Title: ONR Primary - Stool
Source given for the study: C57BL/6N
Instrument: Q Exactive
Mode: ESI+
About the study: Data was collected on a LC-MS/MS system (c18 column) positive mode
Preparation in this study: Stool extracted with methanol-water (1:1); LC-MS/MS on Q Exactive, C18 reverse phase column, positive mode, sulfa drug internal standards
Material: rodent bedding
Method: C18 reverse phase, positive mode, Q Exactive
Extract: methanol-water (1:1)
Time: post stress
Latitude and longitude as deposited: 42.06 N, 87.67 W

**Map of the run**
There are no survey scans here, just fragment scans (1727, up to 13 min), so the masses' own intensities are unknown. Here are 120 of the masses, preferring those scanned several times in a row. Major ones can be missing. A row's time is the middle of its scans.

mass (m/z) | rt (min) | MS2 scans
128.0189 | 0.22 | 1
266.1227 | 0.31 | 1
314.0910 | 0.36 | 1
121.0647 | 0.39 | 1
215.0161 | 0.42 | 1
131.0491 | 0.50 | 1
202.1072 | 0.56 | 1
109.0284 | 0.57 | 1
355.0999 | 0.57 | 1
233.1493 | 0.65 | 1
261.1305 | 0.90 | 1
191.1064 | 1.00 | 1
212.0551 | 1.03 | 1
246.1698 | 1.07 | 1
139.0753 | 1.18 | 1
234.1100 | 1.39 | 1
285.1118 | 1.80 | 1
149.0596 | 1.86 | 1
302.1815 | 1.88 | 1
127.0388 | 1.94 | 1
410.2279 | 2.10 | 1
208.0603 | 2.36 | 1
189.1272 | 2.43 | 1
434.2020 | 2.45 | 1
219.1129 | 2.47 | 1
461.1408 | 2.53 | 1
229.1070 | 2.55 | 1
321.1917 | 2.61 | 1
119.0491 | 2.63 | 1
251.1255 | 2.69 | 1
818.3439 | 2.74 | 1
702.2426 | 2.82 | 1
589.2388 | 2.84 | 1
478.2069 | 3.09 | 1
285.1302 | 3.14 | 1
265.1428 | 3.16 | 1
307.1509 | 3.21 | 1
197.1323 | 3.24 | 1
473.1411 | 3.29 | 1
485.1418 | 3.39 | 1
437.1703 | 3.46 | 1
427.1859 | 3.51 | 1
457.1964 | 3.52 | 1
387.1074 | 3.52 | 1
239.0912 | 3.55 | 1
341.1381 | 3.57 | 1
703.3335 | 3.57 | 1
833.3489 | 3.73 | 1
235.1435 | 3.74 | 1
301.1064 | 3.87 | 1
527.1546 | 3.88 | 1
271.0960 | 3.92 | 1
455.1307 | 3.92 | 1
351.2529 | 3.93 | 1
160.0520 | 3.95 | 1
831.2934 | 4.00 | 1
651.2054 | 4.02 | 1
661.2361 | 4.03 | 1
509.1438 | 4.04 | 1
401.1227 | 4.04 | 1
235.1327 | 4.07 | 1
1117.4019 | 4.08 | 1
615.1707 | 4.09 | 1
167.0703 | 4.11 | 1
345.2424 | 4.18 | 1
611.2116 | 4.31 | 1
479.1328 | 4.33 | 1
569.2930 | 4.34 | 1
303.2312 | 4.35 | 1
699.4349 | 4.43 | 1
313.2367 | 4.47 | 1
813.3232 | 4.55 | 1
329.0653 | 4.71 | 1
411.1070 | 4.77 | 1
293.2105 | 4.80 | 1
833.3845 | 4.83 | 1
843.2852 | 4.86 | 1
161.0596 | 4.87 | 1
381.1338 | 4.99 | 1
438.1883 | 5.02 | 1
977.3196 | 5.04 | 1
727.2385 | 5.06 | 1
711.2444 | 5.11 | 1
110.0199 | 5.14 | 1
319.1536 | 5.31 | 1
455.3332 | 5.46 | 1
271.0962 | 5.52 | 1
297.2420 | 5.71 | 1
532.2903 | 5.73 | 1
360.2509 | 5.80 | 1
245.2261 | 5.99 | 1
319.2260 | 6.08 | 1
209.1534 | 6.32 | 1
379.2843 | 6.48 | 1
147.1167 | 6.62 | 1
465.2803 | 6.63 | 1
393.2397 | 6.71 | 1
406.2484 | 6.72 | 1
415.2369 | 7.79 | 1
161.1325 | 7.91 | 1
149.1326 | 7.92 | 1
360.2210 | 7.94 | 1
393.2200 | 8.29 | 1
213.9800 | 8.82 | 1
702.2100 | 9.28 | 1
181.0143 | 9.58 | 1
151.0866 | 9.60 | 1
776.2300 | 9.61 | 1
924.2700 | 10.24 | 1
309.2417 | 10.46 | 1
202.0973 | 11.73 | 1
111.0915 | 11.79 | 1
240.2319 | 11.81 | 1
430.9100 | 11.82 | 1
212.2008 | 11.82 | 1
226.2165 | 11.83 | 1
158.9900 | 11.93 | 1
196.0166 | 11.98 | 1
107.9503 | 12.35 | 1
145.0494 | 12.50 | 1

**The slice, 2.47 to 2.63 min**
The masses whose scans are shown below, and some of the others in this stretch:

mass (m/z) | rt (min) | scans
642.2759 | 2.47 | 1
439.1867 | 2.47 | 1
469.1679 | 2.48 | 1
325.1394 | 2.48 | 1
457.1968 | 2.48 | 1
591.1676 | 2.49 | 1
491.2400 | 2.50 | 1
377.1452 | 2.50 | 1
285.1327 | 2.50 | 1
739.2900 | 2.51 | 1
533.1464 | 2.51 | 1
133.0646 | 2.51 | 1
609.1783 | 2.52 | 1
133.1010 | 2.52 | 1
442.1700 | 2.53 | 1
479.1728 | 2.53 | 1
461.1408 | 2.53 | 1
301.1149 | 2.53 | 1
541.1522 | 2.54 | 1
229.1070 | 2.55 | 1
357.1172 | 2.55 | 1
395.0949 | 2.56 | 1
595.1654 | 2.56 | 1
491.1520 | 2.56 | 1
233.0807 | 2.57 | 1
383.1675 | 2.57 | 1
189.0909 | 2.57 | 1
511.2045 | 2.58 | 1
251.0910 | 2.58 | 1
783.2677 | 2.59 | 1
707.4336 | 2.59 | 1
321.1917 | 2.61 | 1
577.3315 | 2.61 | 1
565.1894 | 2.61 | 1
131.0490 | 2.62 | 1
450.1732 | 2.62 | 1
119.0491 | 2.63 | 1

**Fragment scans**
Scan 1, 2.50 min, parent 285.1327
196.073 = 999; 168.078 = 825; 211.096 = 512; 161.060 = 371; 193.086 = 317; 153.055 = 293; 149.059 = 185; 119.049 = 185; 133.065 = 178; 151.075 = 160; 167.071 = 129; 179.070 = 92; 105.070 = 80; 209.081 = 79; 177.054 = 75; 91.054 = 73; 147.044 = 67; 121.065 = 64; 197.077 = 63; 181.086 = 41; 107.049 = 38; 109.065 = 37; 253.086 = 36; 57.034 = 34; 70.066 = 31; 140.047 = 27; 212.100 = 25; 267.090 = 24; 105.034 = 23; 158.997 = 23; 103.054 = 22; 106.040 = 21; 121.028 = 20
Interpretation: Likely formula C14H20O6 ([M+H]+, ion C14H21O6+).
Fragment ions:
- m/z 211.096 C11H15O4+ (C3H6O2 lost)
- m/z 209.081 C11H13O4+ (C3H8O2 lost)
- m/z 196.073 C10H12O4+•
- m/z 193.086 C11H13O3+ (C3H8O3 lost)
- m/z 181.086 C10H13O3+ (C4H8O3 lost)
- m/z 179.070 C10H11O3+ (C4H10O3 lost)
- m/z 168.078 C9H12O3+•
- m/z 167.071 C9H11O3+ (C5H10O3 lost)
- m/z 153.055 C8H9O3+ (C6H12O3 lost)
- m/z 151.075 C9H11O2+ (C5H10O4 lost)
- m/z 149.059 C9H9O2+ (C5H12O4 lost)
- m/z 147.044 C9H7O2+
- m/z 133.065 C9H9O+ (C5H12O5 lost)
- m/z 121.065 C8H9O+ (C6H12O5 lost)
- m/z 119.049 C8H7O+ (C6H14O5 lost)
- m/z 105.070 C8H9+ (C6H12O6 lost)
- m/z 91.054 C7H7+ (C7H14O6 lost)

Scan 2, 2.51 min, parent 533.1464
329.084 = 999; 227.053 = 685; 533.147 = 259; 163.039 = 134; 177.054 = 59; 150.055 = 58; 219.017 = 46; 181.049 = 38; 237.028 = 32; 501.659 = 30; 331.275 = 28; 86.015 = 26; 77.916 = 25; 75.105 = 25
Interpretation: Likely formula C20H30O15 ([M+Na]+, ion C20H30NaO15+).
Ranked candidates for C20H30O15 [M+Na]+:
- CC(=O)OCC1OC(OC2(COC(C)=O)OC(CO)C(O)C2O)C(OC(C)=O)C(O)C1OC(C)=O: 6%
- CC(=O)OCC1OC(OC2(COC(C)=O)OC(CO)C(O)C2O)C(OC(C)=O)C(OC(C)=O)C1O: 5%
- not listed: 89%
Fragment ions:
- m/z 533.147 precursor
- m/z 329.084 C12H18NaO9+
- m/z 227.053 C8H12NaO6+
- m/z 177.054 C10H9O3+
- m/z 163.039 C9H7O3+

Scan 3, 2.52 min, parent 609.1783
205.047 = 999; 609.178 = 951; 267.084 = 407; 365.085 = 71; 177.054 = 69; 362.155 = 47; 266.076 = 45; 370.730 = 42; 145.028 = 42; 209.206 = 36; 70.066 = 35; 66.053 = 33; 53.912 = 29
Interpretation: Likely formula C26H34O15 ([M+Na]+, ion C26H34NaO15+).
Ranked candidates for C26H34O15 [M+Na]+:
- COc1cc(C(=O)OCC2OC(OC(CO)C(O)c3cc(OC)c(O)c(OC)c3)C(O)C(O)C2O)cc(OC)c1O: 22%
- COc1cc(C(=O)OCC2OC(Oc3c(OC)cc(C(O)C(O)CO)cc3OC)C(O)C(O)C2O)cc(OC)c1O (in silico): 15%
- not listed: 63%
Fragment ions:
- m/z 609.178 precursor
- m/z 267.084 C11H16NaO6+
- m/z 205.047 C9H10NaO4+
- m/z 177.054 C10H9O3+
- m/z 145.028 C9H5O2+

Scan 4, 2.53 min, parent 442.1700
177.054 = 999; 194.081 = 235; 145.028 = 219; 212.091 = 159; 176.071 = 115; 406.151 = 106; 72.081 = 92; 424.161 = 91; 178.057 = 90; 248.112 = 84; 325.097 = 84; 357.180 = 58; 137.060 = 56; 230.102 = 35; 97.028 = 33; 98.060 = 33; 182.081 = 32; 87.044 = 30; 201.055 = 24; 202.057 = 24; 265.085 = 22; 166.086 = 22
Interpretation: Likely formula C20H27NO10 ([M+H]+, ion C20H28NO10+).
Fragment ions:
- m/z 424.161 C20H26NO9+ (H2O lost)
- m/z 248.112 C10H18NO6+ (C10H10O4 lost)
- m/z 212.091 C10H14NO4+
- m/z 194.081 C10H12NO3+
- m/z 177.054 C10H9O3+
- m/z 176.071 C10H10NO2+
- m/z 145.028 C9H5O2+
- m/z 137.060 C8H9O2+
- m/z 72.081 C4H10N+

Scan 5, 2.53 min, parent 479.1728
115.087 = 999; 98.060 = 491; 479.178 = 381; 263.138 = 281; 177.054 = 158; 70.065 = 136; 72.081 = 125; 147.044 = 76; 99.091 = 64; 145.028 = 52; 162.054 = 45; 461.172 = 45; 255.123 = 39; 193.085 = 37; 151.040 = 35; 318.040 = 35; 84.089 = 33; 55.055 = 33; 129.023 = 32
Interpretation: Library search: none. No formula scored well. By mass alone: 115.087 C5H11N2O+, 99.091 C5H11N2+, 98.060 C5H8NO+, 72.081 C4H10N+, 70.065 C4H8N+.

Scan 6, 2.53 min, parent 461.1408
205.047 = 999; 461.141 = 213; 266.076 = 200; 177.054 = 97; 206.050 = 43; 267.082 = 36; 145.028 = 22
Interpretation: Likely formula C21H26O10 ([M+Na]+, ion C21H26NaO10+).
Ranked candidates for C21H26O10 [M+Na]+:
- COc1cc(C(=O)C(CO)Oc2c(OC)cc(C(O)C(O)CO)cc2OC)ccc1O (in silico): 13%
- not listed: 87%
Fragment ions:
- m/z 461.141 precursor
- m/z 266.076 C11H15NaO6+•
- m/z 205.047 C9H10NaO4+
- m/z 177.054 C10H9O3+

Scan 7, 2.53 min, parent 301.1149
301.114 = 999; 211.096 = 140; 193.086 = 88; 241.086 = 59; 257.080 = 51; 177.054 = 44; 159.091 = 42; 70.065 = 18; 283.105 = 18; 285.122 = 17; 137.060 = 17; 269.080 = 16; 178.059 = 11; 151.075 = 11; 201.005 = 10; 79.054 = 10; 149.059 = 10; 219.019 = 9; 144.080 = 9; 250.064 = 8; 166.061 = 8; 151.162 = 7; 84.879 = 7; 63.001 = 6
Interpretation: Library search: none. No formula scored well. Losses from the precursor: H2O to 283.105. By mass alone: 159.091 C10H11N2+, 137.060 C8H9O2+, 79.054 C6H7+, 70.065 C4H8N+.

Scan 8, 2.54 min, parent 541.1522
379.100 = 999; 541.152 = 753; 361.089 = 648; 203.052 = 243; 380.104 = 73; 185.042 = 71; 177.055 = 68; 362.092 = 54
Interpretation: Level 2: Sibiricose A5 | C22H30O14 | [M+Na]+ | COc1cc(C=CC(=O)OC2C(O)C(CO)OC2(CO)OC2OC(CO)C(O)C(O)C2O)ccc1O No standard was run, so an isomer is possible.
Fragment ions:
- m/z 541.152 precursor
- m/z 379.100 C16H20NaO9+ (C6H10O5 lost)
- m/z 361.089 C16H18NaO8+ (C6H12O6 lost)
- m/z 203.052 C6H12NaO6+
- m/z 177.055 C10H9O3+

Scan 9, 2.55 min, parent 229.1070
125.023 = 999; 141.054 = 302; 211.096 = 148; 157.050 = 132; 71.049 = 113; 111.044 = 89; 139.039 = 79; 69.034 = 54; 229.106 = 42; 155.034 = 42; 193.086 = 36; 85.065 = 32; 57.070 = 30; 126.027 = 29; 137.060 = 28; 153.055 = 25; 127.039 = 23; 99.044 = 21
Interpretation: LL-P880gamma, C11H16O5, [M+H]+, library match (level 2). SMILES CCCC(O)C(O)c1cc(OC)cc(=O)o1.
Fragment ions:
- m/z 229.106 precursor
- m/z 211.096 C11H15O4+ (H2O lost)
- m/z 193.086 C11H13O3+ (2 H2O lost)
- m/z 157.050 C7H9O4+ from *C(O)c1cc(OC)cc(=O)o1
- m/z 155.034 C7H7O4+ from *C(O)c1cc(OC)cc(=O)o1
- m/z 153.055 C8H9O3+ (C3H8O2 lost)
- m/z 141.054 C7H9O3+ (C4H8O2 lost)
- m/z 139.039 C7H7O3+ (C4H10O2 lost)
- m/z 137.060 C8H9O2+ (C3H8O3 lost)
- m/z 127.039 C6H7O3+ from *c1cc(OC)cc(=O)o1
- m/z 125.023 C6H5O3+ from *c1cc(OC)cc(=O)o1
- m/z 111.044 C6H7O2+ (C5H10O3 lost)
- m/z 99.044 C5H7O2+ (C6H10O3 lost)
- m/z 85.065 C5H9O+ (C6H8O4 lost)
- m/z 71.049 C4H7O+ (C7H10O4 lost)
- m/z 69.034 C4H5O+ (C7H12O4 lost)
- m/z 57.070 C4H9+ (C7H8O5 lost)

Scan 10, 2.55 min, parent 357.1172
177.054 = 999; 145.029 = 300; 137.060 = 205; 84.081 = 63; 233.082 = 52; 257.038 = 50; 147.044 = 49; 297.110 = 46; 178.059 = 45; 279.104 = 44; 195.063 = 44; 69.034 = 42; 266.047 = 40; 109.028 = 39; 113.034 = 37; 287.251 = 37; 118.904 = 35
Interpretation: Likely formula C16H20O9 ([M+H]+, ion C16H21O9+). Likely class: Cinnamic acids and derivatives.
Ranked candidates for C16H20O9 [M+H]+:
- Feruloyl Hexoside, COc1cc(C=CC(=O)OC2OC(CO)C(O)C(O)C2O)ccc1O: 20%
- HY-N2723, COc1cc(C=CC(=O)OCC2OC(O)C(O)C(O)C2O)ccc1O: 8%
- not listed: 72%
Fragment ions:
- m/z 233.082 C13H13O4+ (C3H8O5 lost)
- m/z 177.054 C10H9O3+ (C6H12O6 lost)
- m/z 147.044 C9H7O2+
- m/z 145.029 C9H5O2+
- m/z 137.060 C8H9O2+
- m/z 69.034 C4H5O+

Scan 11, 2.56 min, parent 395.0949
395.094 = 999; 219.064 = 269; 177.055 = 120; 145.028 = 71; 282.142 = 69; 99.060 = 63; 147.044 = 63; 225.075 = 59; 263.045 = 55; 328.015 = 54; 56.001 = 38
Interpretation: Tentative composition C16H20NaO10+.
Fragment ions:
- m/z 395.094 precursor
- m/z 225.075 C11H13O5+ (C5H7NaO5 lost)
- m/z 219.064 C10H12NaO4+ (C6H8O6 lost)
- m/z 177.055 C10H9O3+
- m/z 147.044 C9H7O2+
- m/z 145.028 C9H5O2+

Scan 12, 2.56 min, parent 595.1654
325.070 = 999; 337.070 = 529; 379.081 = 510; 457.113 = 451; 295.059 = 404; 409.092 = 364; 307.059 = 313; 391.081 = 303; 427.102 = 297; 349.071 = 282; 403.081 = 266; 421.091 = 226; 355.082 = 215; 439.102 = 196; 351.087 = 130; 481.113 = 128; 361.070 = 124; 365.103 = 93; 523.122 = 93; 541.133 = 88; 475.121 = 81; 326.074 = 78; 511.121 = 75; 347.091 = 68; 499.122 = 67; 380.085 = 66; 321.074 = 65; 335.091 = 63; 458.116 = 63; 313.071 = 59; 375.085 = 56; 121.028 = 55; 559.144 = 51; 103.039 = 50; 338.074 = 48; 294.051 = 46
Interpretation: Neutral formula C27H30O15 ([M+H]+); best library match Vicenin 2, SMILES O=c1cc(-c2ccc(O)cc2)oc2c(C3OC(CO)C(O)C(O)C3O)c(O)c(C3OC(CO)C(O)C(O)C3O)c(O)c12. Could also be 5,7-dihydroxy-3-(4-hydroxyphenyl)-6,8-bis[3,4,5-trihydroxy-6-(hydroxymethyl)oxan-2-yl]chromen-4-one (O=c1c(-c2ccc(O)cc2)coc2c(C3OC(CO)C(O)C(O)C3O)c(O)c(C3OC(CO)C(O)C(O)C3O)c(O)c12).
Fragment ions:
- m/z 559.144 C27H27O13+ (2 H2O lost)
- m/z 541.133 C27H25O12+ (3 H2O lost)
- m/z 523.122 C27H23O11+
- m/z 499.122 C25H23O11+
- m/z 481.113 C25H21O10+
- m/z 457.113 C23H21O10+ (C4H10O5 lost)
- m/z 427.102 C22H19O9+ (C5H12O6 lost)
- m/z 365.103 C21H17O6+
- m/z 355.082 C19H15O7+
- m/z 351.087 C20H15O6+
- m/z 337.070 C19H13O6+
- m/z 335.091 C20H15O5+
- m/z 325.070 C18H13O6+
- m/z 307.059 C18H11O5+
- m/z 295.059 C17H11O5+

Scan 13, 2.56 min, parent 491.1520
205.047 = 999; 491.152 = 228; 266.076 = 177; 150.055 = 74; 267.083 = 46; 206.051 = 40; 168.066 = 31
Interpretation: Likely formula C22H28O11 ([M+Na]+, ion C22H28NaO11+).
Ranked candidates for C22H28O11 [M+Na]+:
- COc1cc(C(=O)C(CO)Oc2c(OC)cc(C(O)C(O)CO)cc2OC)cc(OC)c1O (in silico): 19%
- not listed: 81%
Fragment ions:
- m/z 491.152 precursor
- m/z 267.083 C11H16NaO6+
- m/z 266.076 C11H15NaO6+•
- m/z 205.047 C9H10NaO4+

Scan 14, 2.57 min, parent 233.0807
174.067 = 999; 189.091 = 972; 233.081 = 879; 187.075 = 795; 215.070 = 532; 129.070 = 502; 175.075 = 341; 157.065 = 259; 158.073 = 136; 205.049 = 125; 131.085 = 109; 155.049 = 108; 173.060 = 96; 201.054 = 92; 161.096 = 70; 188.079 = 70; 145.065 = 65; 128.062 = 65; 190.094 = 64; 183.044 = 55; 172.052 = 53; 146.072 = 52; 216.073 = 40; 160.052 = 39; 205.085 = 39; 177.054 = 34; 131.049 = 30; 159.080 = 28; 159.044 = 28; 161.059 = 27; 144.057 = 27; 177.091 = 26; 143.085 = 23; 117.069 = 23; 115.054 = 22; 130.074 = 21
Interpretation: Ion formula C13H13O4+; adduct and structure open.
Fragment ions:
- m/z 233.081 precursor
- m/z 215.070 C13H11O3+ (H2O lost)
- m/z 205.049 C11H9O4+ (C2H4 lost)
- m/z 201.054 C12H9O3+ (CH4O lost)
- m/z 189.091 C12H13O2+ (CO2 lost)
- m/z 187.075 C12H11O2+ (CH2O2 lost)
- m/z 183.044 C12H7O2+
- m/z 175.075 C11H11O2+ (C2H2O2 lost)
- m/z 174.067 C11H10O2+•
- m/z 173.060 C11H9O2+ (C2H4O2 lost)
- m/z 161.096 C11H13O+ (C2O3 lost)
- m/z 158.073 C11H10O+•
- m/z 157.065 C11H9O+ (C2H4O3 lost)
- m/z 155.049 C11H7O+ (C2H6O3 lost)
- m/z 145.065 C10H9O+ (C3H4O3 lost)
- m/z 131.085 C10H11+ (C3H2O4 lost)
- m/z 129.070 C10H9+ (C3H4O4 lost)

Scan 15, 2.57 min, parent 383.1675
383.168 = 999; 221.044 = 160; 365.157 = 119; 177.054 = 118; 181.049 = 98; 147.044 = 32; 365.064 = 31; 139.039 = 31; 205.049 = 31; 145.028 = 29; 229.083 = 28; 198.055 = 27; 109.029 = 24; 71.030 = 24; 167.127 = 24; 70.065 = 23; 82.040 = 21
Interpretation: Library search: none. No formula scored well. Losses from the precursor: H2O to 365.157. By mass alone: 139.039 C7H7O3+, 82.040 C3H4N3+, 70.065 C4H8N+.

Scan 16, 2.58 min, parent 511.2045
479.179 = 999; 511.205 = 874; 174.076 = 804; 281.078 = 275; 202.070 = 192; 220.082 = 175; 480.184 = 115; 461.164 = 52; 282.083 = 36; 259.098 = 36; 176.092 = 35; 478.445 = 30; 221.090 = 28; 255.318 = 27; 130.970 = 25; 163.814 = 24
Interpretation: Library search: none. No formula scored well. Losses from the precursor: CH4O to 479.179. By mass alone: 174.076 C7H12NO4+.

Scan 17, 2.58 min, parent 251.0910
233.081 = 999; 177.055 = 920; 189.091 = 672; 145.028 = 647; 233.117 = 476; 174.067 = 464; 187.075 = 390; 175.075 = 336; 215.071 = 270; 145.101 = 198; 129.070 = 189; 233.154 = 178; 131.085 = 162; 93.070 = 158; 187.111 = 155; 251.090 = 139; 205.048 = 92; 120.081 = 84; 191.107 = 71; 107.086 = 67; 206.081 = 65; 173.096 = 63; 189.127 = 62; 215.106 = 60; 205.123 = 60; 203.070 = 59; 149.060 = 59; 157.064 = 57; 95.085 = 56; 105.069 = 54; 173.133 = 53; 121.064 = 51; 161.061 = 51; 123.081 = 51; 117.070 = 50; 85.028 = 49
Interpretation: Likely formula C13H14O5 ([M+H]+, ion C13H15O5+).
Fragment ions:
- m/z 251.090 precursor
- m/z 233.081 C13H13O4+ (H2O lost)
- m/z 215.071 C13H11O3+ (2 H2O lost)
- m/z 203.070 C12H11O3+ (CH4O2 lost)
- m/z 189.091 C12H13O2+ (CH2O3 lost)
- m/z 187.075 C12H11O2+ (CH2O2 + H2O lost)
- m/z 177.055 C10H9O3+ (C3H6O2 lost)
- m/z 175.075 C11H11O2+ (C2H4O3 lost)
- m/z 174.067 C11H10O2+•
- m/z 173.096 C12H13O+ (CH2O4 lost)
- m/z 161.061 C10H9O2+ (C3H6O3 lost)
- m/z 157.064 C11H9O+ (C2H6O4 lost)
- m/z 149.060 C9H9O2+ (C4H6O3 lost)
- m/z 145.101 C11H13+ (C2H2O5 lost)
- m/z 145.028 C9H5O2+ (C4H10O3 lost)
- m/z 131.085 C10H11+ (C3H4O5 lost)
- m/z 129.070 C10H9+ (C3H6O5 lost)
- m/z 123.081 C8H11O+ (C5H4O4 lost)
- m/z 121.064 C8H9O+ (C5H6O4 lost)
- m/z 117.070 C9H9+ (C4H6O5 lost)
- m/z 107.086 C8H11+ (C5H4O5 lost)
- m/z 105.069 C8H9+ (C5H6O5 lost)
- m/z 95.085 C7H11+ (C6H4O5 lost)
- m/z 93.070 C7H9+ (C6H6O5 lost)
- m/z 85.028 C4H5O2+ (C9H10O3 lost)

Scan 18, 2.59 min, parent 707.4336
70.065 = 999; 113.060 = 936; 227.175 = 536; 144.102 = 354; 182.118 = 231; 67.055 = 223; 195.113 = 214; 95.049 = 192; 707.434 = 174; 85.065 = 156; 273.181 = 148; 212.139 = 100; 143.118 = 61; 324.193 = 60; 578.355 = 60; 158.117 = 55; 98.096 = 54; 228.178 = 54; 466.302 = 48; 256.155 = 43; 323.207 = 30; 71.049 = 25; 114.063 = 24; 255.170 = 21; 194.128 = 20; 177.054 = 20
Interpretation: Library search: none. Formula candidates: C35H59N6O9+ 0.15. By mass alone: 158.117 C8H16NO2+, 144.102 C7H14NO2+, 143.118 C7H15N2O+, 113.060 C6H9O2+, 98.096 C6H12N+, 95.049 C6H7O+, 85.065 C5H9O+, 70.065 C4H8N+, 67.055 C5H7+.

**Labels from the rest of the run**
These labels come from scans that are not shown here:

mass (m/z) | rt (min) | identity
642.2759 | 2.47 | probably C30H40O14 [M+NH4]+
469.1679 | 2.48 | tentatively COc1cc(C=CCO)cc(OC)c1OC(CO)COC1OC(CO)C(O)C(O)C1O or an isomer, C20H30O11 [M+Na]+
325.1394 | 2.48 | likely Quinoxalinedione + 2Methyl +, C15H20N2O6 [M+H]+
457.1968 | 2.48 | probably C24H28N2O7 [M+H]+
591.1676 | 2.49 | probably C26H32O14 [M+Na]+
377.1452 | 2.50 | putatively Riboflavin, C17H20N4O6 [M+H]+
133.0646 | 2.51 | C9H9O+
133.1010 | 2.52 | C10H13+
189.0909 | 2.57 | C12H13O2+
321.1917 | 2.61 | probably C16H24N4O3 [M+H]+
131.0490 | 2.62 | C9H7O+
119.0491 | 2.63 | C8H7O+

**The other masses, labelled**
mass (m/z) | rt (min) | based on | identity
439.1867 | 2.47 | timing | probably [M+H-H2O]+ of the molecule that gives 457.1968 (C24H28N2O7)
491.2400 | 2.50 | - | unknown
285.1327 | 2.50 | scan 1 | probably C14H20O6 [M+H]+
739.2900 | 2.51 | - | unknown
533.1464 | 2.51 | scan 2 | probably C20H30O15 [M+Na]+
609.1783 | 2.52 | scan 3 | probably C26H34O15 [M+Na]+
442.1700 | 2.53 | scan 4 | probably C20H27NO10 [M+H]+
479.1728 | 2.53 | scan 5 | unknown
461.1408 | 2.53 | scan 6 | probably C21H26O10 [M+Na]+
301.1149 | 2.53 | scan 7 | unknown
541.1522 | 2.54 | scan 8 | putatively Sibiricose A5 or an isomer, C22H30O14 [M+Na]+
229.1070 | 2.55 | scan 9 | putatively LL-P880gamma, C11H16O5 [M+H]+
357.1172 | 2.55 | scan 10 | probably C16H20O9 [M+H]+
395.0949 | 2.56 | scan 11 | tentatively C16H20NaO10+
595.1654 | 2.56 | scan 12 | putatively Vicenin 2 or an isomer, C27H30O15 [M+H]+
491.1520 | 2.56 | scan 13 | probably C22H28O11 [M+Na]+
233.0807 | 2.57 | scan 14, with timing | probably [M+H-H2O]+ of the molecule that gives 251.0910 (C13H14O5)
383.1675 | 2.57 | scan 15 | unknown
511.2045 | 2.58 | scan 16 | unknown
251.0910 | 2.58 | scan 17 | probably C13H14O5 [M+H]+
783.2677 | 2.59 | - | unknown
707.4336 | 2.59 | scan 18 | unknown
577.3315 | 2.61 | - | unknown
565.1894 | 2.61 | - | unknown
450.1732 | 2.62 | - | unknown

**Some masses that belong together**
- At 2.48 min, 2 masses probably come from one molecule, C24H28N2O7: 457.1968 [M+H]+ and 439.1867 [M+H-H2O]+.
- At 2.58 min, 2 masses probably come from one molecule, C13H14O5: 251.0910 [M+H]+ and 233.0807 [M+H-H2O]+.